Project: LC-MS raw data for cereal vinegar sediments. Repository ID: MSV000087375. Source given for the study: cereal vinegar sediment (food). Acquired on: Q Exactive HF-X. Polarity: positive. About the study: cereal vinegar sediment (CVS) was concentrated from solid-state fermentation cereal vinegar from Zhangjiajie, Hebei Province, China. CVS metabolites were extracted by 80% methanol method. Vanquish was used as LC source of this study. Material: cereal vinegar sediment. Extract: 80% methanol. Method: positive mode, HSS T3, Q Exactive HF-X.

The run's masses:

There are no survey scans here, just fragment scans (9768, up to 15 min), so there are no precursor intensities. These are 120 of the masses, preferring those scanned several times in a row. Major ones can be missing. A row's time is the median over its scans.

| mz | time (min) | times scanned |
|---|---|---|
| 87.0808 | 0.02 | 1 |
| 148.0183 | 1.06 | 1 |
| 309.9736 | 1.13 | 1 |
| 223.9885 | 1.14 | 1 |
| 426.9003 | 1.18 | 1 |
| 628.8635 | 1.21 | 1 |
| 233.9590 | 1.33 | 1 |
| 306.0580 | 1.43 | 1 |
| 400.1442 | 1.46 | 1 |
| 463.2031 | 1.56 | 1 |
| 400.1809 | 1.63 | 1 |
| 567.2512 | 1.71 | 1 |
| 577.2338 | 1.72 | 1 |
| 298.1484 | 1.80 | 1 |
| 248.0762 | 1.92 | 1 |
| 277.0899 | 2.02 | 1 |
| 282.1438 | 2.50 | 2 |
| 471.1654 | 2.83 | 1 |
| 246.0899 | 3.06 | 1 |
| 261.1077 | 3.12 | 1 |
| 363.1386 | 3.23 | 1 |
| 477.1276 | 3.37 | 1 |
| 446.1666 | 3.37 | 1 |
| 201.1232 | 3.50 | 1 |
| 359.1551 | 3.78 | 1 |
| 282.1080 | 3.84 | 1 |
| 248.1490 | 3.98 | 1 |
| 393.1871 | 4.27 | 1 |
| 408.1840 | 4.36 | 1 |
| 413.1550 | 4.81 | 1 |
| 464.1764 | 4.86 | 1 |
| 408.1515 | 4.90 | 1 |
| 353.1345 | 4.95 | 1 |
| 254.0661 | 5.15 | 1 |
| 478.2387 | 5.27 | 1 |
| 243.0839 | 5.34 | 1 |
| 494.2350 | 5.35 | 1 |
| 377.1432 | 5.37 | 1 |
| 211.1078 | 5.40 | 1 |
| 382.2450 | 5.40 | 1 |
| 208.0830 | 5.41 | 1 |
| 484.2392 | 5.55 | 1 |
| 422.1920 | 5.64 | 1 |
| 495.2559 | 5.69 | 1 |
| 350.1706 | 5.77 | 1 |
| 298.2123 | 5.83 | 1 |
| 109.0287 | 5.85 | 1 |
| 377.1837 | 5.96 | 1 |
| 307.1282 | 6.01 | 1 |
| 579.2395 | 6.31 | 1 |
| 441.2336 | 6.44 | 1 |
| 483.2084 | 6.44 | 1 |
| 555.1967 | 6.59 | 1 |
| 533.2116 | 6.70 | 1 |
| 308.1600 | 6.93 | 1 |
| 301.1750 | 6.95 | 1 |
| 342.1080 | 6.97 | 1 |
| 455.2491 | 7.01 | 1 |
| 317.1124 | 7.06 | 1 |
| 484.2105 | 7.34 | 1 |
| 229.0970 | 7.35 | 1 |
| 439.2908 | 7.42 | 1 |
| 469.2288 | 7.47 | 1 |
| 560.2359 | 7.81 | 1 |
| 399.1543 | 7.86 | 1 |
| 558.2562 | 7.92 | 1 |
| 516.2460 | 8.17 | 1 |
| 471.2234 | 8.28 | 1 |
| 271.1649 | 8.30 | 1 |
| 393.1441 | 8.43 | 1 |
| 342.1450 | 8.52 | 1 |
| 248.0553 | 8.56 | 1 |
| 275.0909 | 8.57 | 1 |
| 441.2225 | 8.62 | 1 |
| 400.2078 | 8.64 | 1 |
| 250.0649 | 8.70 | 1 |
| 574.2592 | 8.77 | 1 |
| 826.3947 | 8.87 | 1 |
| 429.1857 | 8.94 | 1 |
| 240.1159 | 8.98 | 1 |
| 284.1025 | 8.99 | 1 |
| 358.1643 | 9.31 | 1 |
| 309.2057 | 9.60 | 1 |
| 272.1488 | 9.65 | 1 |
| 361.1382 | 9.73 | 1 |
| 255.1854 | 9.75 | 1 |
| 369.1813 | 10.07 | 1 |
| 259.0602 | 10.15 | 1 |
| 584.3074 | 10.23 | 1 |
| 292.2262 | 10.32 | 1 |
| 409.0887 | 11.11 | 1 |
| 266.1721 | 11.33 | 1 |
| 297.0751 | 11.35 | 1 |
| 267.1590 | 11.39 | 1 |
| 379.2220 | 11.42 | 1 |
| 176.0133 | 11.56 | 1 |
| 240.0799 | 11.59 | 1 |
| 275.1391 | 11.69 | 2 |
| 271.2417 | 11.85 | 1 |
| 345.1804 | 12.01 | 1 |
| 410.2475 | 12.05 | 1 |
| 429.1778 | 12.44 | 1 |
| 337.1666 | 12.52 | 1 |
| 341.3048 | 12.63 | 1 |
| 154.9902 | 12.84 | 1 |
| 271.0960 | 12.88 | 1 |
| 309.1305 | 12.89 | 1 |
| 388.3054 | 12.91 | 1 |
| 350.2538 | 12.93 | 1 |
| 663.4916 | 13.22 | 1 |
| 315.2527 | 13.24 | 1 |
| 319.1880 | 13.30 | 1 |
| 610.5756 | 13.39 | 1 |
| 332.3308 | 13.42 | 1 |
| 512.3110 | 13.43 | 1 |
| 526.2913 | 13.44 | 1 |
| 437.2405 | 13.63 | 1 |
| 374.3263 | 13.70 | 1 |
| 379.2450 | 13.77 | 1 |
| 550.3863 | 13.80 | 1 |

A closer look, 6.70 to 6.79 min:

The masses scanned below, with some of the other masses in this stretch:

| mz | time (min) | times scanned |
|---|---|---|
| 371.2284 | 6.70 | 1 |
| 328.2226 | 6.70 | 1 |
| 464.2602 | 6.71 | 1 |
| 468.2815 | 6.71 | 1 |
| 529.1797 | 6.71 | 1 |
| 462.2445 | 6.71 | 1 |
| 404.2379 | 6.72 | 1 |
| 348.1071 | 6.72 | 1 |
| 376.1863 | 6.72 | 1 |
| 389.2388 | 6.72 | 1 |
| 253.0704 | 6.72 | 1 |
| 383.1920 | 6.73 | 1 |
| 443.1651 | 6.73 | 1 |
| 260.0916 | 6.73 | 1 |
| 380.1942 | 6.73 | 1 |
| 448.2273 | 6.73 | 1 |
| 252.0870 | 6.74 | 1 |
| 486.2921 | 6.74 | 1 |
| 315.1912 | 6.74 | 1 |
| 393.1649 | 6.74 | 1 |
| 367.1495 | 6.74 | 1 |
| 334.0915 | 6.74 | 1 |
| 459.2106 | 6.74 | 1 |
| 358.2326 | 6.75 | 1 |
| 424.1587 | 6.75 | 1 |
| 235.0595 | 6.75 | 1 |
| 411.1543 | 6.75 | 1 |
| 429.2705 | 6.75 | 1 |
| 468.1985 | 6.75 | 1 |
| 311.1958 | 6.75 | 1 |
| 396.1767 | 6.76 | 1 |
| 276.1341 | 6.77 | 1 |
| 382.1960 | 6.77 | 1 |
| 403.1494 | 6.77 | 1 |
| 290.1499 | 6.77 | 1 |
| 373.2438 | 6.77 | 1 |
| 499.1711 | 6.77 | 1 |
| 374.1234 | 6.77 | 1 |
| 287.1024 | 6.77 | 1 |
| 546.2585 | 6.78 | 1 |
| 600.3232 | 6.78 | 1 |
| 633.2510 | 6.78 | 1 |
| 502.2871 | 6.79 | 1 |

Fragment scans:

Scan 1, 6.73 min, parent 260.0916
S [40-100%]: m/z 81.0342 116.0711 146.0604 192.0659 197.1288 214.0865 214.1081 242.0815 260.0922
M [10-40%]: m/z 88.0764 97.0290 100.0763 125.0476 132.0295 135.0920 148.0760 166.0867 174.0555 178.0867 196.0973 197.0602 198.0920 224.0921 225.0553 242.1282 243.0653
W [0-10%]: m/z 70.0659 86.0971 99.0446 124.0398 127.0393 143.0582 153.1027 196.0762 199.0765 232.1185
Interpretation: Ion C14H14NO4+, likely [M+H]+ of C14H13NO4; structure open. Confidence 0.84.
Peaks:
70.0659 C4H8N+
81.0342 C5H5O+
97.0290 C5H5O2+
99.0446 C5H7O2+
124.0398 C6H6NO2+
125.0476 C6H7NO2+•
127.0393 C6H7O3+
132.0295 C4H6NO4+
146.0604 C9H8NO+
148.0760 C9H10NO+
174.0555 C10H8NO2+ (loss of C4H6O2)
178.0867 C10H12NO2+ (loss of C4H2O2)
192.0659 C10H10NO3+ (loss of C4H4O)
196.0762 C13H10NO+ (loss of CH2O2 + H2O)
197.0602 C13H9O2+ (loss of CH5NO2)
198.0920 C13H12NO+ (loss of CH2O3)
199.0765 C13H11O2+ (loss of CH3NO2)
214.0865 C13H12NO2+ (loss of CH2O2)
225.0553 C14H9O3+ (loss of H2O + NH3)
242.0815 C14H12NO3+ (loss of H2O)
243.0653 C14H11O4+ (loss of NH3)
260.0922 C14H14NO4+ (precursor)

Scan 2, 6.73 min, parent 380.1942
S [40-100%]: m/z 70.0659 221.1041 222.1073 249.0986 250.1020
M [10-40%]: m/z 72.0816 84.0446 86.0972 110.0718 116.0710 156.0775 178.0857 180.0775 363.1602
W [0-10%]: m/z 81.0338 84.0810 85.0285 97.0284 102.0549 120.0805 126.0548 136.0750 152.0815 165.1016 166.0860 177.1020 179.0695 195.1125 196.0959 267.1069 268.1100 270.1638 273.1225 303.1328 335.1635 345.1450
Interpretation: By mass alone: 156.0775 C6H10N3O2+, 116.0710 C5H10NO2+, 110.0718 C5H8N3+, 102.0549 C4H8NO2+, 97.0284 C5H5O2+, 86.0972 C5H12N+, 85.0285 C4H5O2+, 84.0810 C5H10N+, 84.0446 C4H6NO+, 81.0338 C5H5O+, 72.0816 C4H10N+, 70.0659 C4H8N+. Often a marker: 110.0718 (histidine immonium), 86.0972 (leucine or isoleucine immonium), 70.0659 (proline immonium); isomers are possible.

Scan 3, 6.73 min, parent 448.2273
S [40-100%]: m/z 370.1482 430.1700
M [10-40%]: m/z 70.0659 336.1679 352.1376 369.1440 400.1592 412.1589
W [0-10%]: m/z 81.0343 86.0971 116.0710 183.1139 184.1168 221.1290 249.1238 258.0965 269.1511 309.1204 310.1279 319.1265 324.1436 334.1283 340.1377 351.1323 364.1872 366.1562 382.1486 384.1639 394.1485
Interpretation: The ion is C22H31N4O6+. The selected precursor is its M+1 isotope peak.

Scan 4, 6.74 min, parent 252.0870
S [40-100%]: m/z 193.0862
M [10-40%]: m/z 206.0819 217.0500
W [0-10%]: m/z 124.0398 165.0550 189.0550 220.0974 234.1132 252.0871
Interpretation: Ion formula probably C12H14NO5+. A better scan would help confirm this. Confidence 0.89.
Peaks:
193.0862 C11H13O3+ (loss of CHNO2)
206.0819 C11H12NO3+ (loss of CH2O2)
217.0500 C12H9O4+ (loss of H2O + NH3)
252.0871 C12H14NO5+ (precursor)

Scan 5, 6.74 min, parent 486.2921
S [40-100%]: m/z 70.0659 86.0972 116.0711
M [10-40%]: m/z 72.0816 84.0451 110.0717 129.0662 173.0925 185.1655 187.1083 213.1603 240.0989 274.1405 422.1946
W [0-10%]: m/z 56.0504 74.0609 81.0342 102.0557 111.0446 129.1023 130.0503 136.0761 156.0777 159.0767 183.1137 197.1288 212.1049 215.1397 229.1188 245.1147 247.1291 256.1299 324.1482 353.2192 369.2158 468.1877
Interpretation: Ion C22H40N5O7+, likely [M+H]+ of C22H39N5O7; structure open. Confidence 0.99. Class: Polypeptides.
Peaks:
70.0659 C4H8N+
72.0816 C4H10N+
81.0342 C5H5O+
84.0451 C4H6NO+
86.0972 C5H12N+
102.0557 C4H8NO2+
110.0717 C5H8N3+
116.0711 C5H10NO2+
129.0662 C5H9N2O2+
130.0503 C5H8NO3+
156.0777 C6H10N3O2+
159.0767 C6H11N2O3+
173.0925 C7H13N2O3+
185.1655 C10H21N2O+
187.1083 C8H15N2O3+
197.1288 C10H17N2O2+
213.1603 C11H21N2O2+
215.1397 C10H19N2O3+
240.0989 C10H14N3O4+
247.1291 C10H19N2O5+
274.1405 C11H20N3O5+

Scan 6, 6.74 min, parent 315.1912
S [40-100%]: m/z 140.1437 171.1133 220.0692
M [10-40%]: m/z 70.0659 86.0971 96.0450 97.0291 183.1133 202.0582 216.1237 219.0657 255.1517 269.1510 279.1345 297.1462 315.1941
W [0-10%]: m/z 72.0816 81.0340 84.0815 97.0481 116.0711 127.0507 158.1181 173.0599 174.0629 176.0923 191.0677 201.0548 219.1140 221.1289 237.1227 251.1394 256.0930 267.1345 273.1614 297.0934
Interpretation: Losses from the precursor: C2H6O to 269.1510. By mass alone: 171.1133 C8H15N2O2+, 140.1437 C9H18N+, 116.0711 C5H10NO2+, 97.0291 C5H5O2+, 96.0450 C5H6NO+, 86.0971 C5H12N+, 81.0340 C5H5O+, 72.0816 C4H10N+, 70.0659 C4H8N+. Often a marker: 86.0971 (leucine or isoleucine immonium), 70.0659 (proline immonium); isomers are possible.

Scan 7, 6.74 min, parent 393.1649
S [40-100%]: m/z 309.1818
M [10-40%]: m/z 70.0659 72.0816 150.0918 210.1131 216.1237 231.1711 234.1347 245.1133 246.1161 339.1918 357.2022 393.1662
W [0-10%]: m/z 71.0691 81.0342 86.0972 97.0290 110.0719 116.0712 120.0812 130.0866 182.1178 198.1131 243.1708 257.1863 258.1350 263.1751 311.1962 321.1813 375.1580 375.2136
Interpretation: The ion is C19H25N2O7+. This ion alone may not settle the call. Confidence 0.92.
Peaks:
70.0659 C4H8N+
72.0816 C4H10N+
86.0972 C5H12N+
120.0812 C8H10N+
130.0866 C6H12NO2+
150.0918 C9H12NO+
182.1178 C10H16NO2+
198.1131 C10H16NO3+
210.1131 C11H16NO3+
216.1237 C10H18NO4+
234.1347 C10H20NO5+
245.1133 C10H17N2O5+
246.1161 C17H14N2+•
309.1818 C16H25N2O4+ (loss of C3O3)
393.1662 C19H25N2O7+ (precursor)

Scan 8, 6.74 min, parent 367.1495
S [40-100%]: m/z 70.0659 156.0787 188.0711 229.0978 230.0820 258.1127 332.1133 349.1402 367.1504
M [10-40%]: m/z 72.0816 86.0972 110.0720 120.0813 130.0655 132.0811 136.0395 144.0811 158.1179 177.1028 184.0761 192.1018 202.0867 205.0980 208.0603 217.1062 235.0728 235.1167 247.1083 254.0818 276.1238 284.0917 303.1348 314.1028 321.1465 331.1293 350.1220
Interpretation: Likely 1-beta-D-Glucopyranosyl-L-tryptophan, NC(Cc1cn(C2OC(CO)C(O)C(O)C2O)c2ccccc12)C(=O)O or a close isomer (C17H22N2O7, [M+H]+). Confidence 0.71.
Candidates for C17H22N2O7 [M+H]+, with the chance of each:
Tryptophan 2-C-mannoside, NC(Cc1c(C2OC(CO)C(O)C(O)C2O)[nH]c2ccccc12)C(=O)O (5%)
1-beta-D-Glucopyranosyl-L-tryptophan, NC(Cc1cn(C2OC(CO)C(O)C(O)C2O)c2ccccc12)C(=O)O (5%)
not listed (90%)
Peaks:
70.0659 C4H8N+
72.0816 C4H10N+
86.0972 C5H12N+
120.0813 C8H10N+
130.0655 C9H8N+
132.0811 C9H10N+
136.0395 C7H6NO2+
144.0811 C10H10N+
158.1179 C8H16NO2+
177.1028 C10H13N2O+
184.0761 C12H10NO+
188.0711 C11H10NO2+
192.1018 C11H14NO2+
202.0867 C12H12NO2+
205.0980 C11H13N2O2+
208.0603 C10H10NO4+
229.0978 C13H13N2O2+
230.0820 C13H12NO3+
235.0728 C11H11N2O4+
247.1083 C13H15N2O3+
254.0818 C15H12NO3+
258.1127 C15H16NO3+
276.1238 C15H18NO4+ (loss of C2H5NO3)
303.1348 C16H19N2O4+ (loss of CH2O2 + H2O)
314.1028 C17H16NO5+ (loss of 2 H2O + NH3)
321.1465 C16H21N2O5+ (loss of CH2O2)
331.1293 C17H19N2O5+ (loss of 2 H2O)
332.1133 C17H18NO6+ (loss of H2O + NH3)
349.1402 C17H21N2O6+ (loss of H2O)
367.1504 C17H23N2O7+ (precursor)

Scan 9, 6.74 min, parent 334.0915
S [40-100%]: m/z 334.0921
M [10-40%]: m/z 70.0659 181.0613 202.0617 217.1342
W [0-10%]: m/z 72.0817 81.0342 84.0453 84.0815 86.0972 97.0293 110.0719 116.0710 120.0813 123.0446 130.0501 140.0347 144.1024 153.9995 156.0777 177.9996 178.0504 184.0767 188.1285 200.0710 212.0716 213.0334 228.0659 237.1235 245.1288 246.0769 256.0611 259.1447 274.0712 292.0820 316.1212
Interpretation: Likely metal adduct ion. Confidence 0.57.

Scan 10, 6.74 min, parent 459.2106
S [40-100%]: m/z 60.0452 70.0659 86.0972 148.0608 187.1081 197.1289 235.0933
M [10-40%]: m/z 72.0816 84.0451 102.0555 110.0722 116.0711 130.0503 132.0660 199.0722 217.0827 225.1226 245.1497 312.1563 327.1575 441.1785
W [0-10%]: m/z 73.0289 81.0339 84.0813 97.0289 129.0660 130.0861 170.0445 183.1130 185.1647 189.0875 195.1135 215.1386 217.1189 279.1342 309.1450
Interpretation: By mass alone: 132.0660 C5H10NO3+, 130.0503 C5H8NO3+, 129.0660 C5H9N2O2+, 116.0711 C5H10NO2+, 110.0722 C5H8N3+, 102.0555 C4H8NO2+, 97.0289 C5H5O2+, 86.0972 C5H12N+, 84.0813 C5H10N+, 84.0451 C4H6NO+, 81.0339 C5H5O+, 73.0289 C3H5O2+, 72.0816 C4H10N+, 70.0659 C4H8N+. Often a marker: 86.0972 (leucine or isoleucine immonium), 84.0451 (glutamate or glutamine fragment), 70.0659 (proline immonium); isomers are possible.

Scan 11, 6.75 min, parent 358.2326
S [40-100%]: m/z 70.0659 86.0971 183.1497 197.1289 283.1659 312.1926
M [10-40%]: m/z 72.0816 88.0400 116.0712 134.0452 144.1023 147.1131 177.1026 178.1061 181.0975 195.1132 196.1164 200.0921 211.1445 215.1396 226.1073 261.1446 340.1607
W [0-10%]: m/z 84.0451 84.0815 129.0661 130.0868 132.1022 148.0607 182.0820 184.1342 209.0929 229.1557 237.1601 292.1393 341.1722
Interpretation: Losses from the precursor: C2H6O to 312.1926. By mass alone: 147.1131 C6H15N2O2+, 144.1023 C7H14NO2+, 132.1022 C6H14NO2+, 130.0868 C6H12NO2+, 129.0661 C5H9N2O2+, 116.0712 C5H10NO2+, 88.0400 C3H6NO2+, 86.0971 C5H12N+, 84.0815 C5H10N+, 84.0451 C4H6NO+, 72.0816 C4H10N+, 70.0659 C4H8N+. Often a marker: 86.0971 (leucine or isoleucine immonium), 70.0659 (proline immonium); isomers are possible.

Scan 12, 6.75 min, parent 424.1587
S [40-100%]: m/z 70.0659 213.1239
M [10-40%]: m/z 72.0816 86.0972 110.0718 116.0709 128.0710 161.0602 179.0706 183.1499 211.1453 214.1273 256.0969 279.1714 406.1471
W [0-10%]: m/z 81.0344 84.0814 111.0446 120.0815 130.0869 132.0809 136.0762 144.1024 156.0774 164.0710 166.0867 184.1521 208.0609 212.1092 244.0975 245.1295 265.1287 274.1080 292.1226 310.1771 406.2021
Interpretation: Formula candidates: C14H27N5O8P+ 0.15. By mass alone: 156.0774 C6H10N3O2+, 144.1024 C7H14NO2+, 132.0809 C9H10N+, 130.0869 C6H12NO2+, 128.0710 C6H10NO2+, 120.0815 C8H10N+, 116.0709 C5H10NO2+, 111.0446 C6H7O2+, 110.0718 C5H8N3+, 86.0972 C5H12N+, 72.0816 C4H10N+, 70.0659 C4H8N+. Often a marker: 110.0718 (histidine immonium), 86.0972 (leucine or isoleucine immonium), 70.0659 (proline immonium); isomers are possible.

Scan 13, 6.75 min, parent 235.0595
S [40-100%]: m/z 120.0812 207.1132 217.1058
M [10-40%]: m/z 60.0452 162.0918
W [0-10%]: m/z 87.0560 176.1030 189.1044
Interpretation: By mass alone: 87.0560 C3H7N2O+.

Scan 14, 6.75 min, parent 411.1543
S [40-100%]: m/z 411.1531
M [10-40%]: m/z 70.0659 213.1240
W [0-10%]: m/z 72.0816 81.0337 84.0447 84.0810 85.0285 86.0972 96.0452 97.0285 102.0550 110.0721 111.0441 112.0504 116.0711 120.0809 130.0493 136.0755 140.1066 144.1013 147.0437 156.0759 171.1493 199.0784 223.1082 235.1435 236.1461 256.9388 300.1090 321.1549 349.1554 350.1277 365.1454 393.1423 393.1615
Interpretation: Formula candidates: C14H27N4O8S+ 0.42. By mass alone: 120.0809 C8H10N+, 116.0711 C5H10NO2+, 111.0441 C6H7O2+, 110.0721 C5H8N3+, 102.0550 C4H8NO2+, 97.0285 C5H5O2+, 96.0452 C5H6NO+, 86.0972 C5H12N+, 85.0285 C4H5O2+, 84.0810 C5H10N+, 84.0447 C4H6NO+, 81.0337 C5H5O+, 72.0816 C4H10N+, 70.0659 C4H8N+. Often a marker: 86.0972 (leucine or isoleucine immonium), 70.0659 (proline immonium); isomers are possible.

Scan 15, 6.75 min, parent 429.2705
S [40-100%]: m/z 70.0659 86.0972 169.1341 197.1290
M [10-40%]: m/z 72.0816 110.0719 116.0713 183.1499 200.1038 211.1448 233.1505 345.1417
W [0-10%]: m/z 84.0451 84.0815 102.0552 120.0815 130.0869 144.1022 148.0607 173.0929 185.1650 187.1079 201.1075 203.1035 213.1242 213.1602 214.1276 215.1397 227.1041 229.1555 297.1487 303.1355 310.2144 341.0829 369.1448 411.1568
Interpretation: The ion is C20H37N4O6+. Confidence 0.99. Class: Polypeptides.
Peaks:
70.0659 C4H8N+
72.0816 C4H10N+
84.0451 C4H6NO+
84.0815 C5H10N+
86.0972 C5H12N+
102.0552 C4H8NO2+
110.0719 C5H8N3+
116.0713 C5H10NO2+
120.0815 C8H10N+
130.0869 C6H12NO2+
144.1022 C7H14NO2+
148.0607 C5H10NO4+
169.1341 C9H17N2O+
173.0929 C7H13N2O3+
183.1499 C10H19N2O+
185.1650 C10H21N2O+
187.1079 C8H15N2O3+
197.1290 C10H17N2O2+
200.1038 C8H14N3O3+
203.1035 C8H15N2O4+
211.1448 C11H19N2O2+
213.1242 C10H17N2O3+
213.1602 C11H21N2O2+
215.1397 C10H19N2O3+
227.1041 C10H15N2O4+
229.1555 C11H21N2O3+
233.1505 C10H21N2O4+
310.2144 C16H28N3O3+

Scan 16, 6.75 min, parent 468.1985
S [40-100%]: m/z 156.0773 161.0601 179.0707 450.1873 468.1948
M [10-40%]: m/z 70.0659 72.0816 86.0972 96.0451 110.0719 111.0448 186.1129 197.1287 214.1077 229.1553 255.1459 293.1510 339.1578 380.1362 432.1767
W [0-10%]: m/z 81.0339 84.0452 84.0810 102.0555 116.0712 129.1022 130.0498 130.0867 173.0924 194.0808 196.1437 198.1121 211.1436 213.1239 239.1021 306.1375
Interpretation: Losses from the precursor: C5H7NO3 to 339.1578. By mass alone: 173.0924 C7H13N2O3+, 156.0773 C6H10N3O2+, 130.0867 C6H12NO2+, 116.0712 C5H10NO2+, 111.0448 C6H7O2+, 110.0719 C5H8N3+, 102.0555 C4H8NO2+, 96.0451 C5H6NO+, 86.0972 C5H12N+, 84.0810 C5H10N+, 84.0452 C4H6NO+, 81.0339 C5H5O+, 72.0816 C4H10N+, 70.0659 C4H8N+. Often a marker: 110.0719 (histidine immonium), 86.0972 (leucine or isoleucine immonium), 70.0659 (proline immonium); isomers are possible.

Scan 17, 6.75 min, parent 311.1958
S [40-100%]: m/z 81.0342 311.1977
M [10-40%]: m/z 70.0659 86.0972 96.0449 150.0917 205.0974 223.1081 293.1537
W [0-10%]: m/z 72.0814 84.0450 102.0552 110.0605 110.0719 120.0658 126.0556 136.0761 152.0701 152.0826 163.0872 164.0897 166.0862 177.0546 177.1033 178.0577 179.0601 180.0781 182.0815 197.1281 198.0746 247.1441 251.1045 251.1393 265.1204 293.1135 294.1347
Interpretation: Ion formula probably C16H27N2O4+. This spectrum alone may not be enough to confirm it. Confidence 0.58.
Peaks:
70.0659 C4H8N+
72.0814 C4H10N+
81.0342 C5H5O+
84.0450 C4H6NO+
86.0972 C5H12N+
96.0449 C5H6NO+
102.0552 C4H8NO2+
110.0605 C6H8NO+
120.0658 C4H10NO3+
126.0556 C6H8NO2+
136.0761 C8H10NO+
150.0917 C9H12NO+
163.0872 C9H11N2O+
166.0862 C9H12NO2+
177.1033 C10H13N2O+
180.0781 C10H12O3+•
182.0815 C9H12NO3+
223.1081 C11H15N2O3+ (loss of C5H12O)
251.1393 C13H19N2O3+ (loss of C3H8O)
311.1977 C16H27N2O4+ (precursor)

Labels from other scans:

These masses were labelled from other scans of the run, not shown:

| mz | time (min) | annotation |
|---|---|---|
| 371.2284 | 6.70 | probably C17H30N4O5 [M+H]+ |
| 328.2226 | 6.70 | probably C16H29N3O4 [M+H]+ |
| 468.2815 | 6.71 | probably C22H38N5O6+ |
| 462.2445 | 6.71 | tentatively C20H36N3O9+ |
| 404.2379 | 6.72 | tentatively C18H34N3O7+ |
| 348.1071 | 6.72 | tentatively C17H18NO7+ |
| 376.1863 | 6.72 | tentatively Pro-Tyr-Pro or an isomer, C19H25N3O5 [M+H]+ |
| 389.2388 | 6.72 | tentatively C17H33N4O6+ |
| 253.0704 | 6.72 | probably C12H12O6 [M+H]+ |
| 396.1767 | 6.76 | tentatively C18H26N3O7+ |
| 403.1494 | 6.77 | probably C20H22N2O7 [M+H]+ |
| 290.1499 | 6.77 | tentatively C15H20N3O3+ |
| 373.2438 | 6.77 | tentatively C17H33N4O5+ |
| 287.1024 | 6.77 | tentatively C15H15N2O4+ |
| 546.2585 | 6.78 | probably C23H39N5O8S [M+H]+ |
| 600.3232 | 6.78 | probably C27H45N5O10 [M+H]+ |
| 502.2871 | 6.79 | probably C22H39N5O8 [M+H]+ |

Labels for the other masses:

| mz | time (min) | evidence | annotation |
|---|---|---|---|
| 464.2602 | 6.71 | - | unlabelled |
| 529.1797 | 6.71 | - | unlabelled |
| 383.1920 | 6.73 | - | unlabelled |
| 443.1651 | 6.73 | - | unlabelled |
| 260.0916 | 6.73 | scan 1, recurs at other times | probably C14H13NO4 [M+H]+ (perhaps background, or a peak's tail) |
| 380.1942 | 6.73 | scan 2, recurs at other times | unlabelled (perhaps background, or a peak's tail) |
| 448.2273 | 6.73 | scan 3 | perhaps an isotope peak of C22H31N4O6+ |
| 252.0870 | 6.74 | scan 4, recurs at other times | tentatively C12H14NO5+ (perhaps background, or a peak's tail) |
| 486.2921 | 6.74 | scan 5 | probably C22H39N5O7 [M+H]+ |
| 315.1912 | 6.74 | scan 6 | unlabelled |
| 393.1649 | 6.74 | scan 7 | probably C19H25N2O7+ |
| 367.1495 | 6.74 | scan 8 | likely 1-beta-D-Glucopyranosyl-L-tryptophan or an isomer, C17H22N2O7 [M+H]+ |
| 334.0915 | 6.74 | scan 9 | probably a metal adduct ion |
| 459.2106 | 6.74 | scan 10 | unlabelled |
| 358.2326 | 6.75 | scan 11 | unlabelled |
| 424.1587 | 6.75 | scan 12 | unlabelled |
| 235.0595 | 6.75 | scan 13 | unlabelled |
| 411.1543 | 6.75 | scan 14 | unlabelled |
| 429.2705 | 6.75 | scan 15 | C20H37N4O6+ |
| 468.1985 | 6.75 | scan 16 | unlabelled |
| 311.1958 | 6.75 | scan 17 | tentatively C16H27N2O4+ |
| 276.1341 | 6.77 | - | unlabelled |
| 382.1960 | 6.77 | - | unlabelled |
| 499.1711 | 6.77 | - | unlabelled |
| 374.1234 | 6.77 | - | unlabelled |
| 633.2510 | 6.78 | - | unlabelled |